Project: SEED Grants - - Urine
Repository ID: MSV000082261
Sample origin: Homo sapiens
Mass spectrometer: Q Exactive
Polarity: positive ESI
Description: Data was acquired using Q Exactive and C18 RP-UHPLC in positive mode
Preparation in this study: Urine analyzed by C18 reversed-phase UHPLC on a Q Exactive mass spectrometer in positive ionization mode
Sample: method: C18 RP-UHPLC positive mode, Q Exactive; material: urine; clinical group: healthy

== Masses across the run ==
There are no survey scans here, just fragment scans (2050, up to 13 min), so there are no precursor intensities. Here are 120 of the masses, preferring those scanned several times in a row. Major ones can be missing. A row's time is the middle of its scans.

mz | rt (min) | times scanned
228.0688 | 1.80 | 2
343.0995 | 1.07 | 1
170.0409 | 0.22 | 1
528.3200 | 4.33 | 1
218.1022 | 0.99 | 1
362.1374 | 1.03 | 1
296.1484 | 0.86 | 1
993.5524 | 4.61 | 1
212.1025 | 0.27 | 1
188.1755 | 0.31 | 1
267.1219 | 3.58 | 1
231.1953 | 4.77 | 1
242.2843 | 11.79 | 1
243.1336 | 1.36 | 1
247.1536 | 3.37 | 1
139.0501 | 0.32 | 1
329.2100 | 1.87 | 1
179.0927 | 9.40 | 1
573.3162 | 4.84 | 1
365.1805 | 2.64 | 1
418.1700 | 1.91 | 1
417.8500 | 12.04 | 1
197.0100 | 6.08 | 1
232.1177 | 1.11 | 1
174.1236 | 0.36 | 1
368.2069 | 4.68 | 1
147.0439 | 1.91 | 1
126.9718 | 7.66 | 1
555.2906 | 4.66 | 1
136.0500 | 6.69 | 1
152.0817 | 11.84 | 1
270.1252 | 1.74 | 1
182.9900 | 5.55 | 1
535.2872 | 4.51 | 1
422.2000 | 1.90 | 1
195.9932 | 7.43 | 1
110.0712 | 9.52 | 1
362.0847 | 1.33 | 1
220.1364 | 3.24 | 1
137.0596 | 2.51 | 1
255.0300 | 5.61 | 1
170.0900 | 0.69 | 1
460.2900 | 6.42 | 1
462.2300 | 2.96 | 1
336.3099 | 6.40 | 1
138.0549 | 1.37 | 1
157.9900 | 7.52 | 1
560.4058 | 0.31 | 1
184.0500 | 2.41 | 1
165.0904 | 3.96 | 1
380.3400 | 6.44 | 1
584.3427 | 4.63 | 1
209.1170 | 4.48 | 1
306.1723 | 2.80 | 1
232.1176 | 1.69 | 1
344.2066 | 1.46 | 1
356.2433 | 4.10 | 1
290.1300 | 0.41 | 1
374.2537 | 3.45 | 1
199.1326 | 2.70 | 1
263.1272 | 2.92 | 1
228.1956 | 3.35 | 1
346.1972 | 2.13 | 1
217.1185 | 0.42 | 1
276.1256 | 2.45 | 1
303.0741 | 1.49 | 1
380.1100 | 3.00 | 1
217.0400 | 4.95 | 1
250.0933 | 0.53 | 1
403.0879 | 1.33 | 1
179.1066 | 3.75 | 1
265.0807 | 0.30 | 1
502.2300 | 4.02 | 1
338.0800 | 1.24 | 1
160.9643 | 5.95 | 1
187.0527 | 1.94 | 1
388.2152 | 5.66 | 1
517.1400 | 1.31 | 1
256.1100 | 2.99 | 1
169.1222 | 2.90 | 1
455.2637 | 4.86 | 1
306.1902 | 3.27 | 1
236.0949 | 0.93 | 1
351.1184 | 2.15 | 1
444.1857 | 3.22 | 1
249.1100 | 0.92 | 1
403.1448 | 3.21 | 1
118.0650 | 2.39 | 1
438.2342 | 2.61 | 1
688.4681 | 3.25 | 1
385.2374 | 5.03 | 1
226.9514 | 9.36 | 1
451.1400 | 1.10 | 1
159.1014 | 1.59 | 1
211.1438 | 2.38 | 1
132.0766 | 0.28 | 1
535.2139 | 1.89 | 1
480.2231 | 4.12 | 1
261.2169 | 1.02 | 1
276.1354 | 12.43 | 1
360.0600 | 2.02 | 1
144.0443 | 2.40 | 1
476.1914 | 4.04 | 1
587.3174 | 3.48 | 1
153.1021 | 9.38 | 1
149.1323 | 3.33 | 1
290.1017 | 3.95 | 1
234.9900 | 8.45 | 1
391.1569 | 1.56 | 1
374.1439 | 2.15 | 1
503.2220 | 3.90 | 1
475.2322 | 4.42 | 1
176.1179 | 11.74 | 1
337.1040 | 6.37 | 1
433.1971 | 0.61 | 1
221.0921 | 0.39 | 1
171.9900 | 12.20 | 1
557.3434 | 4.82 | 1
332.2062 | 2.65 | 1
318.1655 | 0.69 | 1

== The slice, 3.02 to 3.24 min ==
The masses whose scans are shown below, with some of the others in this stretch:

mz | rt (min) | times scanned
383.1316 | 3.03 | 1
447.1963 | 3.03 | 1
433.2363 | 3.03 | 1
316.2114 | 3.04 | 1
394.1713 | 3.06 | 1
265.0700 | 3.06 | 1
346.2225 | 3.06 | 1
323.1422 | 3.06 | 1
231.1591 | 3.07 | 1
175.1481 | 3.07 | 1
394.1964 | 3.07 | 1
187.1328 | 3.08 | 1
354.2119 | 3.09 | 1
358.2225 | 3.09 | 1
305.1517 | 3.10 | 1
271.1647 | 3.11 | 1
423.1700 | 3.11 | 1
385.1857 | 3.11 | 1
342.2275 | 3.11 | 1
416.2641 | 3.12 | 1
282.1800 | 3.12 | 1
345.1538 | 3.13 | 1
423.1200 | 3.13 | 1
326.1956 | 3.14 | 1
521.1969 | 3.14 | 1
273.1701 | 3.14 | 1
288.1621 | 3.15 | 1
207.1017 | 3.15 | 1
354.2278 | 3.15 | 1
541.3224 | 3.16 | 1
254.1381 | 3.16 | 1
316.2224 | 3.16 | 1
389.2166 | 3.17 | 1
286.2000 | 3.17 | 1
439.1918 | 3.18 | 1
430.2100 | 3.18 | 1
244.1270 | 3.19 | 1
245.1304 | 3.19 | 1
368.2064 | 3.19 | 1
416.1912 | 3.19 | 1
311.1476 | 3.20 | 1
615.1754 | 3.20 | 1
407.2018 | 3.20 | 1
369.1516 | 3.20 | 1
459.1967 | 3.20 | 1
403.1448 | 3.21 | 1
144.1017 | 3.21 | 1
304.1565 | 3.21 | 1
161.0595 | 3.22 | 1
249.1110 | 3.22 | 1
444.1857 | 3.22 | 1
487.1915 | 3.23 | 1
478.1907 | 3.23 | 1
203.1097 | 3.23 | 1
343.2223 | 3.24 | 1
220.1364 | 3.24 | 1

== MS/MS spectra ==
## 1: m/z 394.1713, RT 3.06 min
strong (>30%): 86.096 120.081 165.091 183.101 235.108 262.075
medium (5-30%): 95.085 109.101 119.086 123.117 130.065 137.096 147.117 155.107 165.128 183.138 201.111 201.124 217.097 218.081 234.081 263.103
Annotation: Best ion formula, uncertain: C16H28NO10+. This scan alone may not settle the call.
Annotated peaks:
95.085 C7H11+
109.101 C8H13+
119.086 C9H11+
123.117 C9H15+
137.096 C9H13O+
147.117 C11H15+
155.107 C9H15O2+
165.091 C10H13O2+
165.128 C11H17O+
183.101 C10H15O3+
183.138 C11H19O2+
262.075 C6H16NO10+ (loss of C10H12)

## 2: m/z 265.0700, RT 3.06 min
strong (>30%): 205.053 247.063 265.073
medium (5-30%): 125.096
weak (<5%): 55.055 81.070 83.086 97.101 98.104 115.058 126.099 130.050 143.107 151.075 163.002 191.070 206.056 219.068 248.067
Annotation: Low-mass fragments fit 125.096 C8H13O+, 97.101 C7H13+. No confident formula. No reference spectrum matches.

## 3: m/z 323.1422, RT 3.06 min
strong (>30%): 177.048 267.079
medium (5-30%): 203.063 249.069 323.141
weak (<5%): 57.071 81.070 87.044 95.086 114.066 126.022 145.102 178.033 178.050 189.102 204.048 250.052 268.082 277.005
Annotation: Ion C16H23N2O3S+, likely [M+H]+ of C16H22N2O3S; structure open.
Annotated peaks:
177.048 C9H9N2S+ (loss of C7H14O3)
203.063 C11H11N2S+ (loss of C5H12O3)
249.069 C12H13N2O2S+ (loss of C4H10O)
267.079 C12H15N2O3S+ (loss of C4H8)
323.141 C16H23N2O3S+ (precursor)

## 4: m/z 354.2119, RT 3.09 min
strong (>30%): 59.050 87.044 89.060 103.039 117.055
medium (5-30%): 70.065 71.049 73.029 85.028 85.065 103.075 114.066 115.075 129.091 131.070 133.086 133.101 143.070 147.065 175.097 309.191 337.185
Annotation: Composition C15H32NO8+; not identified further.
Annotated peaks:
59.050 C3H7O+
71.049 C4H7O+
73.029 C3H5O2+
85.028 C4H5O2+
85.065 C5H9O+
87.044 C4H7O2+
89.060 C4H9O2+
103.039 C4H7O3+
103.075 C5H11O2+
115.075 C6H11O2+
117.055 C5H9O3+
129.091 C7H13O2+
131.070 C6H11O3+
133.086 C6H13O3+
133.101 C10H13+
143.070 C7H11O3+
147.065 C6H11O4+
175.097 C8H15O4+ (loss of C7H17NO4)
309.191 C14H29O7+ (loss of CH3NO)
337.185 C15H29O8+ (loss of NH3)

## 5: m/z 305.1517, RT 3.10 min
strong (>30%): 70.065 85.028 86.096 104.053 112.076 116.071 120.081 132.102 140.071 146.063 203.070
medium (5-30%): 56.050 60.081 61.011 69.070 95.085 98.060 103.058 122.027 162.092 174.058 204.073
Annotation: Formula candidates: C13H25N2O4S+ 0.69. The first would be C13H24N2O4S as [M+H]+. Assuming C13H25N2O4S+: assigned ions: 174.058 C7H12NO2S+, 162.092 C10H12NO+, 146.063 C6H12NOS+, 140.071 C7H10NO2+, 132.102 C6H14NO2+, 122.027 C3H8NO2S+, 120.081 C8H10N+, 116.071 C5H10NO2+, 112.076 C6H10NO+, 104.053 C4H10NS+, 103.058 C5H11S+, 98.060 C5H8NO+, 95.085 C7H11+, 86.096 C5H12N+, 85.028 C4H5O2+, 70.065 C4H8N+, 69.070 C5H9+, 61.011 C2H5S+, 60.081 C3H10N+, 56.050 C3H6N+. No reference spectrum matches.

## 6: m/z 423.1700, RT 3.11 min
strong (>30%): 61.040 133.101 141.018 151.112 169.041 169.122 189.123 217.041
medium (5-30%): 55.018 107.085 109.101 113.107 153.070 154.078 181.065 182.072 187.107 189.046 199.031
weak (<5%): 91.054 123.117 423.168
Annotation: Low-mass fragments fit 151.112 C10H15O+, 133.101 C10H13+, 113.107 C6H13N2+, 109.101 C8H13+, 107.085 C8H11+, 55.018 C3H3O+. Formula candidates: C24H24FN2O4+ 0.08. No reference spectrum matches.

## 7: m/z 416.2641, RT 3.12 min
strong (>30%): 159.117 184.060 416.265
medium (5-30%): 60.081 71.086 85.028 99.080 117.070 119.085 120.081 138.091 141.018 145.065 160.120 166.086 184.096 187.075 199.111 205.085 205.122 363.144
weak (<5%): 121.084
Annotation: Tentatively the lipid CAR 14:2;O3 (C21H37NO7, [M+H]+). This scan alone may not settle the call.
Annotated peaks:
60.081 C3H10N+
71.086 C5H11+
85.028 C4H5O2+
99.080 C6H11O+
117.070 C9H9+
119.085 C9H11+
120.081 C8H10N+
138.091 C8H12NO+
141.018 C6H5O4+
145.065 C10H9O+
159.117 C12H15+
166.086 C9H12NO2+
184.060 C8H10NO4+
184.096 C9H14NO3+
187.075 C12H11O2+
199.111 C14H15O+
205.085 C12H13O3+
205.122 C13H17O2+
416.265 C21H38NO7+ (precursor)

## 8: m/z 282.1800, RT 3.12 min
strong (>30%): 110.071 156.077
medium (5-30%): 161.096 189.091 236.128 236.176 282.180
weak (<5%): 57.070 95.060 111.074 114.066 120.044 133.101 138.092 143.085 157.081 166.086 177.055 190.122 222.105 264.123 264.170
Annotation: C14H23N3O3, [M+H]+: C(C)CCCCCC(=O)NC(Cc1c[nH]cn1)C(=O)O or an isomer (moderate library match). Could also be His-C8:0 (CCCCCCCC(=O)NC(Cc1ncc[nH]1)C(=O)O).
Annotated peaks:
95.060 C5H7N2+ (loss of C9H17NO3)
110.071 C5H8N3+ (loss of C9H16O3)
156.077 C6H10N3O2+ (loss of C8H14O)
236.176 C13H22N3O+ (loss of CH2O2)
264.170 C14H22N3O2+ (loss of H2O)
282.180 C14H24N3O3+ (precursor)

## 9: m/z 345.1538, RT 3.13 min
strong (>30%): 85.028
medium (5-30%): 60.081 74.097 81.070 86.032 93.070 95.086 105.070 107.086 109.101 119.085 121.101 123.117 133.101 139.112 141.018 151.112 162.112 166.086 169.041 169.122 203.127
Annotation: Ion C16H25O8+, likely [M+H]+ of C16H24O8; structure open. This scan alone may not settle the call.
Annotated peaks:
81.070 C6H9+
85.028 C4H5O2+
93.070 C7H9+
95.086 C7H11+
105.070 C8H9+
107.086 C8H11+
109.101 C8H13+
119.085 C9H11+
121.101 C9H13+
123.117 C9H15+
133.101 C10H13+
139.112 C9H15O+
141.018 C6H5O4+
151.112 C10H15O+ (loss of C6H10O7)
169.122 C10H17O2+ (loss of C6H8O6)
203.127 C10H19O4+ (loss of C6H6O4)

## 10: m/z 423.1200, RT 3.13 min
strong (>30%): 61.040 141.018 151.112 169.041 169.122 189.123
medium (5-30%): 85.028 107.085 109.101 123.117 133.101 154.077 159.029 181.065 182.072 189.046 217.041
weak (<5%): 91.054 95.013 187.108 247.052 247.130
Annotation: Low-mass fragments fit 151.112 C10H15O+, 133.101 C10H13+, 123.117 C9H15+, 109.101 C8H13+, 107.085 C8H11+, 85.028 C4H5O2+. No confident formula. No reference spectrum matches.

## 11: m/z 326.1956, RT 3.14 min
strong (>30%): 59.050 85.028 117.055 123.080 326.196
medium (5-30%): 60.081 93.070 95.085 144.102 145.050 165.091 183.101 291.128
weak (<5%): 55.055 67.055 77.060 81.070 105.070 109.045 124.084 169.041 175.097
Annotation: Tentatively the lipid CAR 10:3;O (C17H27NO5, [M+H]+).
Annotated peaks:
59.050 C3H7O+
60.081 C3H10N+
67.055 C5H7+
85.028 C4H5O2+
93.070 C7H9+
95.085 C7H11+
117.055 C5H9O3+
123.080 C8H11O+
144.102 C7H14NO2+ (loss of C10H14O3)
145.050 C6H9O4+ (loss of C11H19NO)
165.091 C10H13O2+ (loss of C7H15NO3)
183.101 C10H15O3+ (loss of C7H13NO2)
326.196 C17H28NO5+ (precursor)

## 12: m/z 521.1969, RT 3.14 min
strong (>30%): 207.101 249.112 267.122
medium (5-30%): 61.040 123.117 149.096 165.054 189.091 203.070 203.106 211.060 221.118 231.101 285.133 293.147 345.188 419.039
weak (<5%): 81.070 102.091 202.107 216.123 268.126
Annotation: Formula candidates: C21H33N2O13+ 0.83. Assuming C21H33N2O13+: assigned ions: 285.133 C14H21O6+, 267.122 C14H19O5+, 249.112 C14H17O4+, 231.101 C14H15O3+, 221.118 C13H17O3+, 216.123 C10H18NO4+, 211.060 C10H11O5+, 207.101 C12H15O3+, 203.106 C13H15O2+, 203.070 C12H11O3+, 202.107 C9H16NO4+, 189.091 C12H13O2+, 165.054 C9H9O3+, 149.096 C10H13O+, 123.117 C9H15+, 102.091 C5H12NO+, 81.070 C6H9+. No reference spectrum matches.

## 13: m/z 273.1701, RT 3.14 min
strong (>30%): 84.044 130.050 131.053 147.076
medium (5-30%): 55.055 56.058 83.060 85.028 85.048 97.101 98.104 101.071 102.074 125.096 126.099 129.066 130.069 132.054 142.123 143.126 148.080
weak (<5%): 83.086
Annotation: Best ion formula, uncertain: C14H25O5+. This scan alone may not settle the call. Much of the strong signal is not assigned to this ion.

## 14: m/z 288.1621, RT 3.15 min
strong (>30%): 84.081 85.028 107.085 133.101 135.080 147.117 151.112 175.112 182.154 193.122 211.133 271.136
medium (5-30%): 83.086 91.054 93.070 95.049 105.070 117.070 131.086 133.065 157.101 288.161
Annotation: Best ion formula, uncertain: C14H26NO3S+. This scan alone may not settle the call.
Annotated peaks:
83.086 C6H11+
84.081 C5H10N+
85.028 C4H5O2+
91.054 C7H7+
93.070 C7H9+ (loss of C7H17NO3S)
95.049 C6H7O+ (loss of C8H19NO2S)
105.070 C8H9+
107.085 C8H11+ (loss of C6H15NO3S)
117.070 C9H9+
131.086 C10H11+
133.065 C9H9O+
133.101 C10H13+
135.080 C9H11O+
147.117 C11H15+
151.112 C10H15O+ (loss of C4H11NO2S)
157.101 C12H13+
175.112 C12H15O+
182.154 C11H20NO+ (loss of C3H6O2S)
193.122 C12H17O2+
211.133 C12H19O3+ (loss of C2H7NS)
271.136 C14H23O3S+ (loss of NH3)
288.161 C14H26NO3S+ (precursor)

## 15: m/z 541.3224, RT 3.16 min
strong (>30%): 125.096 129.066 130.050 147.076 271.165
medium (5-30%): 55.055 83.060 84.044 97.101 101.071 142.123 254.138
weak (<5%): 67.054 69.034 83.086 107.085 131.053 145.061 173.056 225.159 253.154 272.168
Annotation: Best ion formula, uncertain: C26H45N4O8+. Class: Carboxylic acids and derivatives.
Annotated peaks:
55.055 C4H7+
83.060 C4H7N2+
84.044 C4H6NO+
97.101 C7H13+
101.071 C4H9N2O+
125.096 C8H13O+
129.066 C5H9N2O2+
130.050 C5H8NO3+
142.123 C8H16NO+
147.076 C5H11N2O3+
254.138 C13H20NO4+
271.165 C13H23N2O4+

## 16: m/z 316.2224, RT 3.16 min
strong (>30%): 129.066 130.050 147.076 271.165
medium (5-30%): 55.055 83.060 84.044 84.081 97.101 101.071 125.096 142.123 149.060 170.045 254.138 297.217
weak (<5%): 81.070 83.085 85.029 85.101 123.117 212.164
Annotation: Ion C15H30N3O4+, likely [M+NH4]+ of C15H26N2O4; structure open. Class: Carboxylic acids and derivatives.
Annotated peaks:
55.055 C4H7+
83.060 C4H7N2+
83.085 C6H11+
84.044 C4H6NO+
84.081 C5H10N+
97.101 C7H13+
101.071 C4H9N2O+
125.096 C8H13O+ (loss of C7H17N3O3)
129.066 C5H9N2O2+ (loss of C10H21NO2)
130.050 C5H8NO3+ (loss of C10H22N2O)
142.123 C8H16NO+ (loss of C7H14N2O3)
147.076 C5H11N2O3+ (loss of C10H19NO)
149.060 C9H9O2+
170.045 C7H8NO4+
271.165 C13H23N2O4+ (loss of C2H7N)

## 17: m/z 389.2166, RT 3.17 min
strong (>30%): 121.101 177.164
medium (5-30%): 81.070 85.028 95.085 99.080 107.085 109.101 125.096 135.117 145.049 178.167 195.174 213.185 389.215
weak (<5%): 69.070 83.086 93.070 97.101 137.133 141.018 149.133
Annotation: Ion C19H33O8+, likely [M+H]+ of C19H32O8; structure open.
Annotated peaks:
69.070 C5H9+
81.070 C6H9+
83.086 C6H11+
85.028 C4H5O2+
93.070 C7H9+
95.085 C7H11+
99.080 C6H11O+
107.085 C8H11+
109.101 C8H13+
121.101 C9H13+
125.096 C8H13O+
135.117 C10H15+
137.133 C10H17+
145.049 C6H9O4+
149.133 C11H17+
177.164 C13H21+
195.174 C13H23O+ (loss of C6H10O7)
213.185 C13H25O2+ (loss of C6H8O6)
389.215 C19H33O8+ (precursor)

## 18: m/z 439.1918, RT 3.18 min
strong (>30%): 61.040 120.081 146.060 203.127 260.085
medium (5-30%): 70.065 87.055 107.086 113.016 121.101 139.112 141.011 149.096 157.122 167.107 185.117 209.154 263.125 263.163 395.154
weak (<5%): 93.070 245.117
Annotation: Formula candidates: C17H31N2O11+ 0.60. Assuming C17H31N2O11+: fragments: 395.154 C16H27O11+, 263.125 C10H19N2O6+, 245.117 C15H17O3+, 209.154 C13H21O2+, 203.127 C10H19O4+, 185.117 C10H17O3+, 167.107 C10H15O2+, 157.122 C9H17O2+, 149.096 C10H13O+, 146.060 C9H8NO+, 139.112 C9H15O+, 121.101 C9H13+, 120.081 C8H10N+, 107.086 C8H11+, 93.070 C7H9+, 87.055 C3H7N2O+, 70.065 C4H8N+. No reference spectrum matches.

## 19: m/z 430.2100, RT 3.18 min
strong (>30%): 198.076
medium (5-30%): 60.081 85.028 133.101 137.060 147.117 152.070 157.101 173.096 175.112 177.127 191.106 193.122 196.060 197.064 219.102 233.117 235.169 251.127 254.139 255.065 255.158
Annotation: Low-mass fragments fit 157.101 C12H13+, 152.070 C8H10NO2+, 147.117 C11H15+, 133.101 C10H13+, 85.028 C4H5O2+, 60.081 C3H10N+. No confident formula. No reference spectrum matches.

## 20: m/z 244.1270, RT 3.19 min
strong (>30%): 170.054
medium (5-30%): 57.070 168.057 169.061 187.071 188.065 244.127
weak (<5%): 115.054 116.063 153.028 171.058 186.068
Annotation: Neutral losses: C4H8 to 188.065. Low-mass fragments fit 57.070 C4H9+. No confident formula. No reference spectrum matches.

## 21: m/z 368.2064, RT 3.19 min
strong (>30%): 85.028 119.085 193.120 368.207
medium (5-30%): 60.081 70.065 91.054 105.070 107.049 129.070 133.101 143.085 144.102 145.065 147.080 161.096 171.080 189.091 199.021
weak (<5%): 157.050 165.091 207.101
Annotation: Tentatively the lipid CAR 12:4;O2 (C19H29NO6, [M+H]+).
Annotated peaks:
60.081 C3H10N+
70.065 C4H8N+
85.028 C4H5O2+
91.054 C7H7+
105.070 C8H9+
107.049 C7H7O+
119.085 C9H11+
129.070 C10H9+
133.101 C10H13+
143.085 C11H11+
144.102 C7H14NO2+
145.065 C10H9O+
147.080 C10H11O+
157.050 C7H9O4+
161.096 C11H13O+
165.091 C10H13O2+
171.080 C12H11O+
189.091 C12H13O2+ (loss of C7H17NO4)
207.101 C12H15O3+ (loss of C7H15NO3)
368.207 C19H30NO6+ (precursor)

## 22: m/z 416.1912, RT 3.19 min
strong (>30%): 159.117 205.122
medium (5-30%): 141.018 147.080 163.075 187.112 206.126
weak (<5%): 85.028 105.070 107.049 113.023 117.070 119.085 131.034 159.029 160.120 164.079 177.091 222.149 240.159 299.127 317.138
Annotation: Ion C19H30NO9+, likely [M+NH4]+ of C19H26O9; structure open.
Annotated peaks:
85.028 C4H5O2+
141.018 C6H5O4+
147.080 C10H11O+
159.117 C12H15+
163.075 C10H11O2+
187.112 C13H15O+
205.122 C13H17O2+
240.159 C13H22NO3+ (loss of C6H8O6)

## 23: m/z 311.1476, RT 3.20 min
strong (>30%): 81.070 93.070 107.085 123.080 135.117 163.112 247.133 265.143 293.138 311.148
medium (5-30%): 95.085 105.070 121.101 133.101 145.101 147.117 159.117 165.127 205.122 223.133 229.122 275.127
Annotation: Composition C16H23O6+; not identified further.
Candidates for C16H22O6 [M+H]+, with the chance of each:
CC1=C(C(=O)O)OC2OC3(C)CCC4C(C)CCC1C24OO3: 18%
CC1CCC2C(C3CO3)C(=O)OC3OC4(C)CCC1C32OO4: 9%
something else: 73%
Annotated peaks:
81.070 C6H9+
93.070 C7H9+
95.085 C7H11+
105.070 C8H9+
107.085 C8H11+
121.101 C9H13+ (loss of C7H10O6)
123.080 C8H11O+ (loss of C8H12O5)
133.101 C10H13+ (loss of C6H10O6)
135.117 C10H15+ (loss of C6H8O6)
145.101 C11H13+ (loss of C5H10O6)
147.117 C11H15+ (loss of C5H8O6)
159.117 C12H15+ (loss of C4H8O6)
163.112 C11H15O+ (loss of C5H8O5)
165.127 C11H17O+ (loss of C5H6O5)
205.122 C13H17O2+ (loss of C3H6O4)
223.133 C13H19O3+ (loss of C3H4O3)
229.122 C15H17O2+
247.133 C15H19O3+ (loss of CH2O2 + H2O)
265.143 C15H21O4+ (loss of CH2O2)
275.127 C16H19O4+ (loss of 2 H2O)
293.138 C16H21O5+ (loss of H2O)
311.148 C16H23O6+ (precursor)

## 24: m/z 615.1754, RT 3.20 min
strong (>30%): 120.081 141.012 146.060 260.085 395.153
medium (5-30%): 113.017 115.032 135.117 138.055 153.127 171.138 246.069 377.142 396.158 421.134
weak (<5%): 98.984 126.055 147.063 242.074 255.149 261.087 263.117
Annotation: Tentatively Nc1nc(CC(=O)Nc2ccc(CCN(CC(=O)c3ccccc3)C(=O)OC3OC(C(=O)O)C(O)C(O)C3O)cc2)cs1 or a related isomer (C28H30N4O10S, [M+H]+).
Annotated peaks:
113.017 C4H5N2S+
115.032 C4H7N2S+
120.081 C8H10N+
126.055 C6H8NO2+
135.117 C10H15+
138.055 C7H8NO2+
141.012 C5H5N2OS+
146.060 C9H8NO+
153.127 C10H17O+
171.138 C10H19O2+
242.074 C13H12N3S+
246.069 C12H12N3OS+
260.085 C13H14N3OS+

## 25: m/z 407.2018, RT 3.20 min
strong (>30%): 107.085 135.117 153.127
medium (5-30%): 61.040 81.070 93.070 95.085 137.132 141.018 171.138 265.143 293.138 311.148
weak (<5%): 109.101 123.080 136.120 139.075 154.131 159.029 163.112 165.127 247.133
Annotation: Formula candidates: C17H31N2O9+ 0.70. Assuming C17H31N2O9+: assigned product ions: 311.148 C16H23O6+, 293.138 C16H21O5+, 265.143 C15H21O4+, 171.138 C10H19O2+, 153.127 C10H17O+, 141.018 C6H5O4+, 137.132 C10H17+, 135.117 C10H15+, 107.085 C8H11+, 95.085 C7H11+, 93.070 C7H9+, 81.070 C6H9+. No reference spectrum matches.

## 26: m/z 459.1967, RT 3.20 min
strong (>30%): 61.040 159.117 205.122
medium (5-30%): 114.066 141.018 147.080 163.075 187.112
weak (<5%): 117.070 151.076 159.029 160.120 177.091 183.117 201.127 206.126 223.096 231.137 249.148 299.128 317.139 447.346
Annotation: Best ion formula, uncertain: C20H31N2O10+. Another ion of the same compound would help confirm this.
Annotated peaks:
141.018 C6H5O4+
147.080 C10H11O+
159.117 C12H15+
163.075 C10H11O2+
187.112 C13H15O+
205.122 C13H17O2+

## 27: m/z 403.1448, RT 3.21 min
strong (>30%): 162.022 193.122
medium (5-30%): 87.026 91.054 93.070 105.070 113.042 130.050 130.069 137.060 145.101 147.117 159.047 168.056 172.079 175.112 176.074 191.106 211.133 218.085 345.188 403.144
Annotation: Low-mass fragments fit 147.117 C11H15+, 145.101 C11H13+, 130.050 C5H8NO3+, 105.070 C8H9+, 93.070 C7H9+, 91.054 C7H7+. No confident formula. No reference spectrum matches.

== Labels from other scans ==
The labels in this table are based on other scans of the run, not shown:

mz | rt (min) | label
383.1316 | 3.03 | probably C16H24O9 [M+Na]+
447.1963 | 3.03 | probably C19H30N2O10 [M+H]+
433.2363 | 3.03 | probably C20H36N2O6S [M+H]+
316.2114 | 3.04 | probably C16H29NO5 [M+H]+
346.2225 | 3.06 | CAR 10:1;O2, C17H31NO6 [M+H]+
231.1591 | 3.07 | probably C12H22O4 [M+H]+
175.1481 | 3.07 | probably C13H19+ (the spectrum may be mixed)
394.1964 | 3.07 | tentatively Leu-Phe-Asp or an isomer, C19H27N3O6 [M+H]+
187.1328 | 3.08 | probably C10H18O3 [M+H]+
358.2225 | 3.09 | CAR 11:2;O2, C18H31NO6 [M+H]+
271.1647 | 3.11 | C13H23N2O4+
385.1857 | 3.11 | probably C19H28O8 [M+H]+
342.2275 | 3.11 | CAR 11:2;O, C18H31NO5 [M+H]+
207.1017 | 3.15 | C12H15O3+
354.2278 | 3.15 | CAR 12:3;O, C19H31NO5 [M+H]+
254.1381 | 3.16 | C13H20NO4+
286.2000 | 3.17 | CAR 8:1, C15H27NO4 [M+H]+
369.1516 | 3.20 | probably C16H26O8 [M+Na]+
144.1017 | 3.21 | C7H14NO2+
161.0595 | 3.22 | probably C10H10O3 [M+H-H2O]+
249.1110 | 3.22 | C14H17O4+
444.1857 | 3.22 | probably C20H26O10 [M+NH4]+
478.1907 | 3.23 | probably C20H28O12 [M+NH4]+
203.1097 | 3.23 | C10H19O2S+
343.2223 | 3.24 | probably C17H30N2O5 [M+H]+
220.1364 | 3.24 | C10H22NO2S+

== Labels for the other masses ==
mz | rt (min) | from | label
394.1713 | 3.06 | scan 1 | tentatively C16H28NO10+
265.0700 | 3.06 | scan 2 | no label
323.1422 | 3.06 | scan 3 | probably C16H22N2O3S [M+H]+
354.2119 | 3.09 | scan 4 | C15H32NO8+
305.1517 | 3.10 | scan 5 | no label
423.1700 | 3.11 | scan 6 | no label
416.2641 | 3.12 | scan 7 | tentatively CAR 14:2;O3, C21H37NO7 [M+H]+
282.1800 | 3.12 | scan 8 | tentatively CCCCCCCC(=O)NC(Cc1c[nH]cn1)C(=O)O or an isomer, C14H23N3O3 [M+H]+
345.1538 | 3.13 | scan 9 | probably C16H24O8 [M+H]+
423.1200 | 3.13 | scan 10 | no label
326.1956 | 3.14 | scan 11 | tentatively CAR 10:3;O, C17H27NO5 [M+H]+
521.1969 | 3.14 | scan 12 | no label
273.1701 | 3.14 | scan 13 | tentatively C14H25O5+ (the spectrum may be mixed)
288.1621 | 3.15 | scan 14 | tentatively C14H26NO3S+
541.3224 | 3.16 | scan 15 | tentatively C26H45N4O8+
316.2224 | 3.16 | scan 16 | probably C15H26N2O4 [M+NH4]+
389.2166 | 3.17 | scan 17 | probably C19H32O8 [M+H]+
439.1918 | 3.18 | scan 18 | no label
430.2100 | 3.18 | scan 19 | no label
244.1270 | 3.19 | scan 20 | no label
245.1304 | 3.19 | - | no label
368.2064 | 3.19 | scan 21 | tentatively CAR 12:4;O2, C19H29NO6 [M+H]+
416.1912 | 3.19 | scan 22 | probably C19H26O9 [M+NH4]+
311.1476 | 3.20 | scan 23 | C16H23O6+
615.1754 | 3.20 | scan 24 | tentatively Nc1nc(CC(=O)Nc2ccc(CCN(CC(=O)c3ccccc3)C(=O)OC3OC(C(=O)O)C(O)C(O)C3O)cc2)cs1 or an isomer, C28H30N4O10S [M+H]+
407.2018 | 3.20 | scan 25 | no label
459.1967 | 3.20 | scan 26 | tentatively C20H31N2O10+
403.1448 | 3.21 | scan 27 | no label
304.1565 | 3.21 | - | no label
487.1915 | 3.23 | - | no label